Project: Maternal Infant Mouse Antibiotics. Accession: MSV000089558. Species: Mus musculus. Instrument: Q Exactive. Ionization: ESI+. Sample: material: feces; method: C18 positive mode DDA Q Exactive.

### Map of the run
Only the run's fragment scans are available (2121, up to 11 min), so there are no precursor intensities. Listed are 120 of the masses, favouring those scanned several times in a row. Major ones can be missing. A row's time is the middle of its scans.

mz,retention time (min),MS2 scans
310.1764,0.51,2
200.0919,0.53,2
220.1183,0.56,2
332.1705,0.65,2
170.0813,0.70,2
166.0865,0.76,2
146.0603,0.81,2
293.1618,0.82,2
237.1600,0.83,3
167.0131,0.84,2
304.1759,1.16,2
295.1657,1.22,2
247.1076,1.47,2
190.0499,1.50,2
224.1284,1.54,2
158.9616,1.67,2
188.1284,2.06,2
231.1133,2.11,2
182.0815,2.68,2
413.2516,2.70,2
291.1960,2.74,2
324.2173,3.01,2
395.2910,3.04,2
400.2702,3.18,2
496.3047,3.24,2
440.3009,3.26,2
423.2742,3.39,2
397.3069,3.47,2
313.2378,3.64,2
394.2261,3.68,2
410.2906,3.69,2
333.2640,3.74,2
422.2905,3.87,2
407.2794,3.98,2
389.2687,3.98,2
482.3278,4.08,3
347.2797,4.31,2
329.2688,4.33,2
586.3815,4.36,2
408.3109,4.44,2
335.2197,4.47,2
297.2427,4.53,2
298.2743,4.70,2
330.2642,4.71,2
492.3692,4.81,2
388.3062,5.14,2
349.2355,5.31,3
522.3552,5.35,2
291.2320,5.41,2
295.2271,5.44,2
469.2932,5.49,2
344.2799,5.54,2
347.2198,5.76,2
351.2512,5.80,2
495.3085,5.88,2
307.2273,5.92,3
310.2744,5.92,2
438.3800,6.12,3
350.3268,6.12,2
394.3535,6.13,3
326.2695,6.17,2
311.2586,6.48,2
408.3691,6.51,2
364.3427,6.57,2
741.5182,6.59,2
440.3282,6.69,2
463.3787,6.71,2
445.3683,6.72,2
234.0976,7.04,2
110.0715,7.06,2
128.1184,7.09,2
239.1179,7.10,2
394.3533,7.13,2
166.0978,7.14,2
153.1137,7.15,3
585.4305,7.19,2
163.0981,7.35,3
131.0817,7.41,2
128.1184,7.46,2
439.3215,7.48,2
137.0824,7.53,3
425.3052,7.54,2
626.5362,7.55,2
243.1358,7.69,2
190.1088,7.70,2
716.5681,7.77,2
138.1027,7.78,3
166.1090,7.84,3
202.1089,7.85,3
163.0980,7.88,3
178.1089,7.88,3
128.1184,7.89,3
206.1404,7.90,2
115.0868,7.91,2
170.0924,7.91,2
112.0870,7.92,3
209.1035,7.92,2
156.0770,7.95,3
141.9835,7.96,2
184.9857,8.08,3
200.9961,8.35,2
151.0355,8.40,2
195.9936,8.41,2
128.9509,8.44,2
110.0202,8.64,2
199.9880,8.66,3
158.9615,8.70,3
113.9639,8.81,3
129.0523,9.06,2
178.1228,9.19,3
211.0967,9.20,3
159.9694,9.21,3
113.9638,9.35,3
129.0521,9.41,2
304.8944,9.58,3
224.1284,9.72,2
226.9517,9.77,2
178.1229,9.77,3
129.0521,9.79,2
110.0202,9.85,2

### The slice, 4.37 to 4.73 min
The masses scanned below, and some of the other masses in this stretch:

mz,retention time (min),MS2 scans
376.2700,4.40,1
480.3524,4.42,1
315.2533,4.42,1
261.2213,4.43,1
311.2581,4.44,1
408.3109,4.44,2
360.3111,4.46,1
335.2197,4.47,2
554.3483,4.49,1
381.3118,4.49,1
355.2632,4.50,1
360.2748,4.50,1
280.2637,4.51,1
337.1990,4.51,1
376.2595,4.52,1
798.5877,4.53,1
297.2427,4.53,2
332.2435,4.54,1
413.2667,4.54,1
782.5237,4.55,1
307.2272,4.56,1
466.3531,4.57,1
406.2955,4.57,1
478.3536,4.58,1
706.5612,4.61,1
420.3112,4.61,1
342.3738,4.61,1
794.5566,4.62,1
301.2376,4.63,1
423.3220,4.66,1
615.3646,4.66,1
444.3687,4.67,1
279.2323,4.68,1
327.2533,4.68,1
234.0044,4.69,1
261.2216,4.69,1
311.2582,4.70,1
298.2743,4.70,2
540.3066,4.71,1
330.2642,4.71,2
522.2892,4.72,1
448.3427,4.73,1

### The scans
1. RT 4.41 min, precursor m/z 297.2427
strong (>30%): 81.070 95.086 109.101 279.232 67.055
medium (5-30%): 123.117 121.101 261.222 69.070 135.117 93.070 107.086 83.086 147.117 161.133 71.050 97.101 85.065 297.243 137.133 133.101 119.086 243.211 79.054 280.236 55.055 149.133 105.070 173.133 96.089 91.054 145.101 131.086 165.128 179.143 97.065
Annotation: Ion formula C18H33O3+; adduct and structure open. Estimated probability 1.00.
Peak assignments: m/z 55.055 C4H7+; m/z 67.055 C5H7+; m/z 69.070 C5H9+; m/z 71.050 C4H7O+; m/z 79.054 C6H7+; m/z 81.070 C6H9+; m/z 83.086 C6H11+; m/z 85.065 C5H9O+; m/z 91.054 C7H7+; m/z 93.070 C7H9+; m/z 95.086 C7H11+; m/z 97.065 C6H9O+; m/z 97.101 C7H13+; m/z 105.070 C8H9+; m/z 107.086 C8H11+; m/z 109.101 C8H13+; m/z 119.086 C9H11+; m/z 123.117 C9H15+; m/z 131.086 C10H11+; m/z 137.133 C10H17+; m/z 145.101 C11H13+; m/z 147.117 C11H15+; m/z 149.133 C11H17+; m/z 161.133 C12H17+; m/z 165.128 C11H17O+; m/z 179.143 C12H19O+; m/z 243.211 C18H27+; m/z 261.222 C18H29O+; m/z 279.232 C18H31O2+; m/z 297.243 C18H33O3+ precursor

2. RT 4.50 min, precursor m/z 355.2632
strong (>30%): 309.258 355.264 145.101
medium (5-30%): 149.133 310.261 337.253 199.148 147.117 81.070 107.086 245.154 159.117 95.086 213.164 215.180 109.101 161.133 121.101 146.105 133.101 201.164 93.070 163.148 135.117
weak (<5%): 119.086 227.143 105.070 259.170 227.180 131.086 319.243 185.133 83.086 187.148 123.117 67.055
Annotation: Ion formula C24H35O2+; adduct and structure open. Estimated probability 1.00. Class: Steroids and steroid derivatives.
Peak assignments: m/z 81.070 C6H9+; m/z 93.070 C7H9+; m/z 95.086 C7H11+; m/z 105.070 C8H9+; m/z 107.086 C8H11+; m/z 109.101 C8H13+; m/z 119.086 C9H11+; m/z 145.101 C11H13+; m/z 147.117 C11H15+; m/z 149.133 C11H17+; m/z 159.117 C12H15+; m/z 161.133 C12H17+; m/z 163.148 C12H19+; m/z 199.148 C15H19+; m/z 201.164 C15H21+; m/z 213.164 C16H21+; m/z 215.180 C16H23+; m/z 227.143 C16H19O+; m/z 227.180 C17H23+; m/z 245.154 C16H21O2+; m/z 259.170 C17H23O2+; m/z 309.258 C23H33+; m/z 337.253 C24H33O+; m/z 355.264 C24H35O2+ precursor

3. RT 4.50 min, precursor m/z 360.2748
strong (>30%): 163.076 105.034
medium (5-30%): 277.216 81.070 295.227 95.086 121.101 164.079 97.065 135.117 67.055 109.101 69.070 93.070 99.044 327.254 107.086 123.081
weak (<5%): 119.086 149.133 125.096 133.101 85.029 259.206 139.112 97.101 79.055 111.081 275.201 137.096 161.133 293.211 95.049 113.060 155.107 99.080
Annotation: Likely formula C19H34O5 ([M+NH4]+, ion C19H38NO5+). Estimated probability 0.89.
Peak assignments: m/z 67.055 C5H7+; m/z 69.070 C5H9+; m/z 81.070 C6H9+; m/z 93.070 C7H9+; m/z 95.086 C7H11+; m/z 97.065 C6H9O+; m/z 99.044 C5H7O2+; m/z 105.034 C7H5O+; m/z 107.086 C8H11+; m/z 109.101 C8H13+; m/z 119.086 C9H11+; m/z 123.081 C8H11O+; m/z 125.096 C8H13O+; m/z 149.133 C11H17+; m/z 163.076 C10H11O2+; m/z 277.216 C18H29O2+; m/z 295.227 C18H31O3+

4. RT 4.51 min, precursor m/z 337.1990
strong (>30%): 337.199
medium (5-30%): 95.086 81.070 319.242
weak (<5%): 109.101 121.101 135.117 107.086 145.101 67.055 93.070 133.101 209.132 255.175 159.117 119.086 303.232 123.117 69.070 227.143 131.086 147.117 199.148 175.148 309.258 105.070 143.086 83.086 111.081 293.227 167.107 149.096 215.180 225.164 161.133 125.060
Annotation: Likely formula C17H30O5 ([M+Na]+, ion C17H30NaO5+). Another ion of the same compound would help confirm this. Estimated probability 0.81.
Peak assignments: m/z 67.055 C5H7+; m/z 69.070 C5H9+; m/z 81.070 C6H9+; m/z 83.086 C6H11+; m/z 93.070 C7H9+; m/z 95.086 C7H11+; m/z 105.070 C8H9+; m/z 107.086 C8H11+; m/z 109.101 C8H13+; m/z 111.081 C7H11O+; m/z 119.086 C9H11+; m/z 123.117 C9H15+; m/z 125.060 C7H9O2+; m/z 131.086 C10H11+; m/z 143.086 C11H11+; m/z 145.101 C11H13+; m/z 147.117 C11H15+; m/z 149.096 C10H13O+; m/z 159.117 C12H15+; m/z 161.133 C12H17+; m/z 167.107 C10H15O2+; m/z 175.148 C13H19+; m/z 199.148 C15H19+; m/z 209.132 C16H17+; m/z 215.180 C16H23+; m/z 227.143 C16H19O+; m/z 337.199 C17H30NaO5+ precursor

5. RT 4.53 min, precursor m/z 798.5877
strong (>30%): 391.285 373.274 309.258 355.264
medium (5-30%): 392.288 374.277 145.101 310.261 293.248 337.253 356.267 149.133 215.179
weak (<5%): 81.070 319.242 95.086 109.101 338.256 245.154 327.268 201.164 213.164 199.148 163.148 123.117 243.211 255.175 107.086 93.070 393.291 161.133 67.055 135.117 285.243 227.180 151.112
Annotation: [2M+NH4]+ of C24H38O4; probably 12-Ketolithocholic acid, CC(CCC(=O)O)C1CCC2C3CCC4CC(O)CCC4(C)C3CC(=O)C12C or a near isomer. Another ion of the same compound would help confirm this. Estimated probability 0.75.
Peak assignments: m/z 81.070 C6H9+; m/z 95.086 C7H11+; m/z 145.101 C11H13+; m/z 149.133 C11H17+; m/z 215.179 C16H23+; m/z 293.248 C19H33O2+; m/z 309.258 C23H33+; m/z 319.242 C24H31+; m/z 337.253 C24H33O+; m/z 355.264 C24H35O2+; m/z 373.274 C24H37O3+; m/z 391.285 C24H39O4+

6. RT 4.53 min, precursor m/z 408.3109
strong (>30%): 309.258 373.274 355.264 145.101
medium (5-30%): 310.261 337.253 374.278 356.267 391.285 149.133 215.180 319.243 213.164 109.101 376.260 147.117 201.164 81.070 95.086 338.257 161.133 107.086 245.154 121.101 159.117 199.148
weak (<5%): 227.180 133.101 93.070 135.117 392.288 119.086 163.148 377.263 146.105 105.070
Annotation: Elutes with scan 5, and the two masses fit one molecule, C24H38O4, as [2M+NH4]+ there and [M+NH4]+ here. Formula C24H38O4, ion [M+NH4]+. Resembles 12-Ketolithocholic acid (CC(CCC(=O)O)C1CCC2C3CCC4CC(O)CCC4(C)C3CC(=O)C12C) but not peak for peak; possibly an isomer.
Peak assignments: m/z 81.070 C6H9+; m/z 93.070 C7H9+; m/z 95.086 C7H11+; m/z 105.070 C8H9+; m/z 107.086 C8H11+; m/z 109.101 C8H13+; m/z 119.086 C9H11+; m/z 145.101 C11H13+; m/z 147.117 C11H15+; m/z 149.133 C11H17+; m/z 159.117 C12H15+; m/z 161.133 C12H17+; m/z 163.148 C12H19+; m/z 199.148 C15H19+; m/z 201.164 C15H21+; m/z 213.164 C16H21+; m/z 215.180 C16H23+; m/z 309.258 C23H33+; m/z 337.253 C24H33O+; m/z 355.264 C24H35O2+; m/z 373.274 C24H37O3+; m/z 391.285 C24H39O4+

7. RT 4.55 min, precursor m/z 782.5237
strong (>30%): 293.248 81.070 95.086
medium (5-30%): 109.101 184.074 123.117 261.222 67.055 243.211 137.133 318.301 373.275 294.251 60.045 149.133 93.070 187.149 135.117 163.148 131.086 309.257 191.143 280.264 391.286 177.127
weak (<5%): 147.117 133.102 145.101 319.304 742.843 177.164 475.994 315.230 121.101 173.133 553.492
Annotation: Low-mass fragments fit 163.148 C12H19+, 149.133 C11H17+, 137.133 C10H17+, 131.086 C10H11+, 123.117 C9H15+, 109.101 C8H13+, 95.086 C7H11+, 93.070 C7H9+, 81.070 C6H9+, 67.055 C5H7+, 60.045 C2H6NO+.

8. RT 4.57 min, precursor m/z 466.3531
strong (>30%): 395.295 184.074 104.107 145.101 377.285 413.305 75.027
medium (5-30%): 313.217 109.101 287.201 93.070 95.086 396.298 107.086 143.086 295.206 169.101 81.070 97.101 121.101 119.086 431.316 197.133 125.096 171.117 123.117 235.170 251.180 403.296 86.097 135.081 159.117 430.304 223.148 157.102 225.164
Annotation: Neutral losses: H2O + NH3 to 431.316. Low-mass fragments fit 171.117 C13H15+, 169.101 C13H13+, 159.117 C12H15+, 157.102 C12H13+, 145.101 C11H13+, 143.086 C11H11+, 135.081 C9H11O+, 125.096 C8H13O+, 123.117 C9H15+, 119.086 C9H11+, 109.101 C8H13+, 107.086 C8H11+, 104.107 C5H14NO+, 97.101 C7H13+, 95.086 C7H11+, 93.070 C7H9+, 86.097 C5H12N+, 81.070 C6H9+. Often a marker: 104.107 (choline); isomers are possible.

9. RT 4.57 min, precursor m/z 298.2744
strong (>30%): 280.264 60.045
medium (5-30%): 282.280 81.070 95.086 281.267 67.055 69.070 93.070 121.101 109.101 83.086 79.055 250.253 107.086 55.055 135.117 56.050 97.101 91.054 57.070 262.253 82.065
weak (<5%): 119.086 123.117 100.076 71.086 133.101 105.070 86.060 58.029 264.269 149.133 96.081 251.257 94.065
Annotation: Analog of SPB 17:1;O2; mass difference +12.0000, +C. 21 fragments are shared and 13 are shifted. Ion C18H36NO2+, neutral C18H35NO2. Treat the relationship as a lead only.
Peak assignments: m/z 55.055 C4H7+; m/z 56.050 C3H6N+; m/z 57.070 C4H9+; m/z 58.029 C2H4NO+; m/z 60.045 C2H6NO+; m/z 67.055 C5H7+; m/z 69.070 C5H9+; m/z 71.086 C5H11+; m/z 79.055 C6H7+; m/z 81.070 C6H9+; m/z 82.065 C5H8N+; m/z 83.086 C6H11+; m/z 86.060 C4H8NO+; m/z 91.054 C7H7+; m/z 93.070 C7H9+; m/z 94.065 C6H8N+; m/z 95.086 C7H11+; m/z 96.081 C6H10N+; m/z 97.101 C7H13+; m/z 100.076 C5H10NO+; m/z 105.070 C8H9+; m/z 107.086 C8H11+; m/z 109.101 C8H13+; m/z 119.086 C9H11+; m/z 123.117 C9H15+; m/z 149.133 C11H17+; m/z 250.253 C17H32N+; m/z 262.253 C18H32N+; m/z 280.264 C18H34NO+

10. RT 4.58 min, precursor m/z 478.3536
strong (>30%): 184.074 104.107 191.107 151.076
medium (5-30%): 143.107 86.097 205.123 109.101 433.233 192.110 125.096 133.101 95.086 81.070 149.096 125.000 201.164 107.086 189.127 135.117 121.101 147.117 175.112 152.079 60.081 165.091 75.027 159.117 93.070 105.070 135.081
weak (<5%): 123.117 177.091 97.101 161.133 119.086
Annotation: Low-mass fragments fit 165.091 C10H13O2+, 159.117 C12H15+, 151.076 C9H11O2+, 149.096 C10H13O+, 147.117 C11H15+, 143.107 C8H15O2+, 135.081 C9H11O+, 125.096 C8H13O+, 109.101 C8H13+, 107.086 C8H11+, 105.070 C8H9+, 104.107 C5H14NO+, 95.086 C7H11+, 93.070 C7H9+, 86.097 C5H12N+, 81.070 C6H9+, 60.081 C3H10N+. Often a marker: 104.107 (choline); isomers are possible.

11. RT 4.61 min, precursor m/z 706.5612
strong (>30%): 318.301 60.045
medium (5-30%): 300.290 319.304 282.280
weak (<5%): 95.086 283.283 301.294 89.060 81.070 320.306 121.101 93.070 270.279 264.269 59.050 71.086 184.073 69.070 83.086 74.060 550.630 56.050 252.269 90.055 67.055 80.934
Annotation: Formula candidates: C42H76NO7+, score 0.52. Top candidate: [M+H]+ of C42H75NO7. Assuming C42H76NO7+: assigned product ions: 318.301 C18H40NO3+, 300.290 C18H38NO2+, 282.280 C18H36NO+, 60.045 C2H6NO+.

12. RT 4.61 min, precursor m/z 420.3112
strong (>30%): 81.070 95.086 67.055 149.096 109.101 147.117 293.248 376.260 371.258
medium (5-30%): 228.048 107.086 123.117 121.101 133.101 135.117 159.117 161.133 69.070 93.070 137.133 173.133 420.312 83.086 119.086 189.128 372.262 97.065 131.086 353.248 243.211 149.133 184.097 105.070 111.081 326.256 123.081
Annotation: Best ion formula, uncertain: C25H42NO4+. Another ion of the same compound would help confirm this. Estimated probability 0.76.
Peak assignments: m/z 67.055 C5H7+; m/z 69.070 C5H9+; m/z 81.070 C6H9+; m/z 83.086 C6H11+; m/z 93.070 C7H9+; m/z 95.086 C7H11+; m/z 97.065 C6H9O+; m/z 105.070 C8H9+; m/z 107.086 C8H11+; m/z 109.101 C8H13+; m/z 111.081 C7H11O+; m/z 119.086 C9H11+; m/z 123.081 C8H11O+; m/z 123.117 C9H15+; m/z 131.086 C10H11+; m/z 137.133 C10H17+; m/z 147.117 C11H15+; m/z 149.096 C10H13O+; m/z 149.133 C11H17+; m/z 159.117 C12H15+; m/z 161.133 C12H17+; m/z 173.133 C13H17+; m/z 184.097 C9H14NO3+; m/z 189.128 C13H17O+; m/z 243.211 C18H27+; m/z 293.248 C19H33O2+; m/z 353.248 C24H33O2+; m/z 371.258 C24H35O3+; m/z 420.312 C25H42NO4+ precursor

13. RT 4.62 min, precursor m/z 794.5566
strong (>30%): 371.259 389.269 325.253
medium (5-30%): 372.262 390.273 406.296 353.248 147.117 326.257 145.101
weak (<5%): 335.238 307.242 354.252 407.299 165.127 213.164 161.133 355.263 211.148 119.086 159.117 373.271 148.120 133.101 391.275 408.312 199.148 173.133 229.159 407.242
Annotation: Best ion formula, uncertain: C48H76NO8+. Another ion of the same compound would help confirm this. Estimated probability 0.85.
Peak assignments: m/z 145.101 C11H13+; m/z 147.117 C11H15+; m/z 325.253 C23H33O+; m/z 335.238 C24H31O+; m/z 353.248 C24H33O2+; m/z 371.259 C24H35O3+; m/z 389.269 C24H37O4+; m/z 406.296 C24H40NO4+

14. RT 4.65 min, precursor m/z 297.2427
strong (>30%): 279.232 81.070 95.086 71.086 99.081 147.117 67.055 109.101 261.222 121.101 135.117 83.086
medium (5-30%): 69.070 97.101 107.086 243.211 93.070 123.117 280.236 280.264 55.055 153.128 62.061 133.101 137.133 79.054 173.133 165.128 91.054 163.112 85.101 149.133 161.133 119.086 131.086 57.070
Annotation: Ion formula C18H33O3+; adduct and structure open. Estimated probability 1.00.
Peak assignments: m/z 55.055 C4H7+; m/z 57.070 C4H9+; m/z 67.055 C5H7+; m/z 69.070 C5H9+; m/z 71.086 C5H11+; m/z 79.054 C6H7+; m/z 81.070 C6H9+; m/z 83.086 C6H11+; m/z 85.101 C6H13+; m/z 91.054 C7H7+; m/z 93.070 C7H9+; m/z 95.086 C7H11+; m/z 97.101 C7H13+; m/z 99.081 C6H11O+; m/z 107.086 C8H11+; m/z 109.101 C8H13+; m/z 119.086 C9H11+; m/z 123.117 C9H15+; m/z 131.086 C10H11+; m/z 137.133 C10H17+; m/z 147.117 C11H15+; m/z 149.133 C11H17+; m/z 153.128 C10H17O+; m/z 161.133 C12H17+; m/z 163.112 C11H15O+; m/z 165.128 C11H17O+; m/z 243.211 C18H27+; m/z 261.222 C18H29O+; m/z 279.232 C18H31O2+

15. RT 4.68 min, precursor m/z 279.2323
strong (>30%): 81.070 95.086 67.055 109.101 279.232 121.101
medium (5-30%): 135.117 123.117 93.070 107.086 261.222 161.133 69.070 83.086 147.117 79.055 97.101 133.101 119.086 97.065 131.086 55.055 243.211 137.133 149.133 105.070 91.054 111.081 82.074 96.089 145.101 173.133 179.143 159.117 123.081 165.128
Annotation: Ion formula C18H31O2+; adduct and structure open. Estimated probability 1.00. Class: Fatty Acyls.
Peak assignments: m/z 55.055 C4H7+; m/z 67.055 C5H7+; m/z 69.070 C5H9+; m/z 79.055 C6H7+; m/z 81.070 C6H9+; m/z 83.086 C6H11+; m/z 91.054 C7H7+; m/z 93.070 C7H9+; m/z 95.086 C7H11+; m/z 97.065 C6H9O+; m/z 97.101 C7H13+; m/z 105.070 C8H9+; m/z 107.086 C8H11+; m/z 109.101 C8H13+; m/z 111.081 C7H11O+; m/z 119.086 C9H11+; m/z 123.081 C8H11O+; m/z 123.117 C9H15+; m/z 131.086 C10H11+; m/z 137.133 C10H17+; m/z 145.101 C11H13+; m/z 147.117 C11H15+; m/z 149.133 C11H17+; m/z 161.133 C12H17+; m/z 165.128 C11H17O+; m/z 179.143 C12H19O+; m/z 243.211 C18H27+; m/z 261.222 C18H29O+; m/z 279.232 C18H31O2+ precursor

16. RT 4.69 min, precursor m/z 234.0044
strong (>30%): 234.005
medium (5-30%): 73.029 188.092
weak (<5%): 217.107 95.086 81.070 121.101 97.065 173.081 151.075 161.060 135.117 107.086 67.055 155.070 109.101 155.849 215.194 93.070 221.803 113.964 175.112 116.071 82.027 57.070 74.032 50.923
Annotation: No annotation.

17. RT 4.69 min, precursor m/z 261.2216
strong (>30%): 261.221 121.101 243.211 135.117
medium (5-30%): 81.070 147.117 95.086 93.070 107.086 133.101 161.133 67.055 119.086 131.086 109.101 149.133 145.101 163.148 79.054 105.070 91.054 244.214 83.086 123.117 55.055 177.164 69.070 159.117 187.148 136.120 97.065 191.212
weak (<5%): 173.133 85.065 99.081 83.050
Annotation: Ion formula C18H29O+; adduct and structure open. Estimated probability 1.00.
Peak assignments: m/z 55.055 C4H7+; m/z 67.055 C5H7+; m/z 69.070 C5H9+; m/z 79.054 C6H7+; m/z 81.070 C6H9+; m/z 83.050 C5H7O+; m/z 83.086 C6H11+; m/z 85.065 C5H9O+; m/z 91.054 C7H7+; m/z 93.070 C7H9+; m/z 95.086 C7H11+; m/z 97.065 C6H9O+; m/z 99.081 C6H11O+; m/z 105.070 C8H9+; m/z 107.086 C8H11+; m/z 109.101 C8H13+; m/z 119.086 C9H11+; m/z 123.117 C9H15+; m/z 131.086 C10H11+; m/z 145.101 C11H13+; m/z 147.117 C11H15+; m/z 149.133 C11H17+; m/z 159.117 C12H15+; m/z 161.133 C12H17+; m/z 163.148 C12H19+; m/z 173.133 C13H17+; m/z 177.164 C13H21+; m/z 187.148 C14H19+; m/z 243.211 C18H27+; m/z 261.221 C18H29O+ precursor

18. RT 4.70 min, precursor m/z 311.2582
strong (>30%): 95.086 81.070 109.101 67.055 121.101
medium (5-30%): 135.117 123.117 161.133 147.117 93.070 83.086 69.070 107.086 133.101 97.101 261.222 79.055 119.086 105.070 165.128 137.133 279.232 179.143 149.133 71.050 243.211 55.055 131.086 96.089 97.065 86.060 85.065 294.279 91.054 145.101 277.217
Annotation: Ion formula C19H35O3+; adduct and structure open. Estimated probability 1.00.
Peak assignments: m/z 55.055 C4H7+; m/z 67.055 C5H7+; m/z 69.070 C5H9+; m/z 71.050 C4H7O+; m/z 79.055 C6H7+; m/z 81.070 C6H9+; m/z 83.086 C6H11+; m/z 85.065 C5H9O+; m/z 91.054 C7H7+; m/z 93.070 C7H9+; m/z 95.086 C7H11+; m/z 97.065 C6H9O+; m/z 97.101 C7H13+; m/z 105.070 C8H9+; m/z 107.086 C8H11+; m/z 109.101 C8H13+; m/z 119.086 C9H11+; m/z 123.117 C9H15+; m/z 131.086 C10H11+; m/z 137.133 C10H17+; m/z 145.101 C11H13+; m/z 147.117 C11H15+; m/z 149.133 C11H17+; m/z 161.133 C12H17+; m/z 165.128 C11H17O+; m/z 179.143 C12H19O+; m/z 243.211 C18H27+; m/z 261.222 C18H29O+; m/z 277.217 C18H29O2+; m/z 279.232 C18H31O2+

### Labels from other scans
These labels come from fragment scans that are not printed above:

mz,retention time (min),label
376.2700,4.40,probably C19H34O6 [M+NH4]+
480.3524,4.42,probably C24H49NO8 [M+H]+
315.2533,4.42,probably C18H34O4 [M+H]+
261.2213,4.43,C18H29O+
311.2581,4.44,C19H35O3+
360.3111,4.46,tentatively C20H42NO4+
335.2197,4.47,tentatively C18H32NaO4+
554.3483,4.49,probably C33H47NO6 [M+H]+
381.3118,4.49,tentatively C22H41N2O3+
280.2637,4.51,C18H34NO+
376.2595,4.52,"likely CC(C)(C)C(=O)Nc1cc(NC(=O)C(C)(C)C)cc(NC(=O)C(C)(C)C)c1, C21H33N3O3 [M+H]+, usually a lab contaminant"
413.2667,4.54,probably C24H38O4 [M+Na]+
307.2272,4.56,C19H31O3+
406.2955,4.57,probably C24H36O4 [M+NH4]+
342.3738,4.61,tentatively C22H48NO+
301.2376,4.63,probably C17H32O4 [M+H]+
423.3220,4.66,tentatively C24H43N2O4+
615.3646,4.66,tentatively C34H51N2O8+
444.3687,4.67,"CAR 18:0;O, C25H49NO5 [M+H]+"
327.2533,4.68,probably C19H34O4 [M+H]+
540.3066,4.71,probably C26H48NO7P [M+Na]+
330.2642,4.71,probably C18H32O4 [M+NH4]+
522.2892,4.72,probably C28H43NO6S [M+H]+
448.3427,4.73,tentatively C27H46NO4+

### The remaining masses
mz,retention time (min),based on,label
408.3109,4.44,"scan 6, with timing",probably [M+NH4]+ of the molecule that gives 798.5877 (likely 12-Ketolithocholic acid or an isomer)
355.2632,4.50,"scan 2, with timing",probably [M+H-2H2O]+ of the molecule that gives 798.5877 (likely 12-Ketolithocholic acid or an isomer)
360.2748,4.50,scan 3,probably C19H34O5 [M+NH4]+
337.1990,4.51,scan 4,probably C17H30O5 [M+Na]+
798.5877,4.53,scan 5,"likely 12-Ketolithocholic acid or an isomer, C24H38O4 [2M+NH4]+"
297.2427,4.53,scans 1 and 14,C18H33O3+
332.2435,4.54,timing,probably [M+NH4]+ of the molecule that gives 337.1990 (C17H30O5)
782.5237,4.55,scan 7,not assigned
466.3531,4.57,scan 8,not assigned
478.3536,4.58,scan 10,not assigned
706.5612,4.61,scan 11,not assigned
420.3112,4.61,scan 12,tentatively C25H42NO4+
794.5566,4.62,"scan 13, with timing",probably [2M+NH4]+ of the molecule that gives 406.2955 (C24H36O4)
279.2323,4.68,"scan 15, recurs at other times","C18H31O2+ (perhaps background, or a peak's tail)"
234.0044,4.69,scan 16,not assigned
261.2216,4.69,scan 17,C18H29O+
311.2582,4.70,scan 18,C19H35O3+
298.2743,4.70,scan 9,C18H36NO2+

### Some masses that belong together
- At 4.51 min, 2 masses probably come from one molecule, C17H30O5: 337.1990 [M+Na]+ and 332.2435 [M+NH4]+.
- At 4.53 min, 3 masses probably come from one molecule, likely 12-Ketolithocholic acid or an isomer (C24H38O4): 798.5877 [2M+NH4]+, 408.3109 [M+NH4]+ and 355.2632 [M+H-2H2O]+.
- At 4.57 min, 2 masses probably come from one molecule, C24H36O4: 406.2955 [M+NH4]+ and 794.5566 [2M+NH4]+.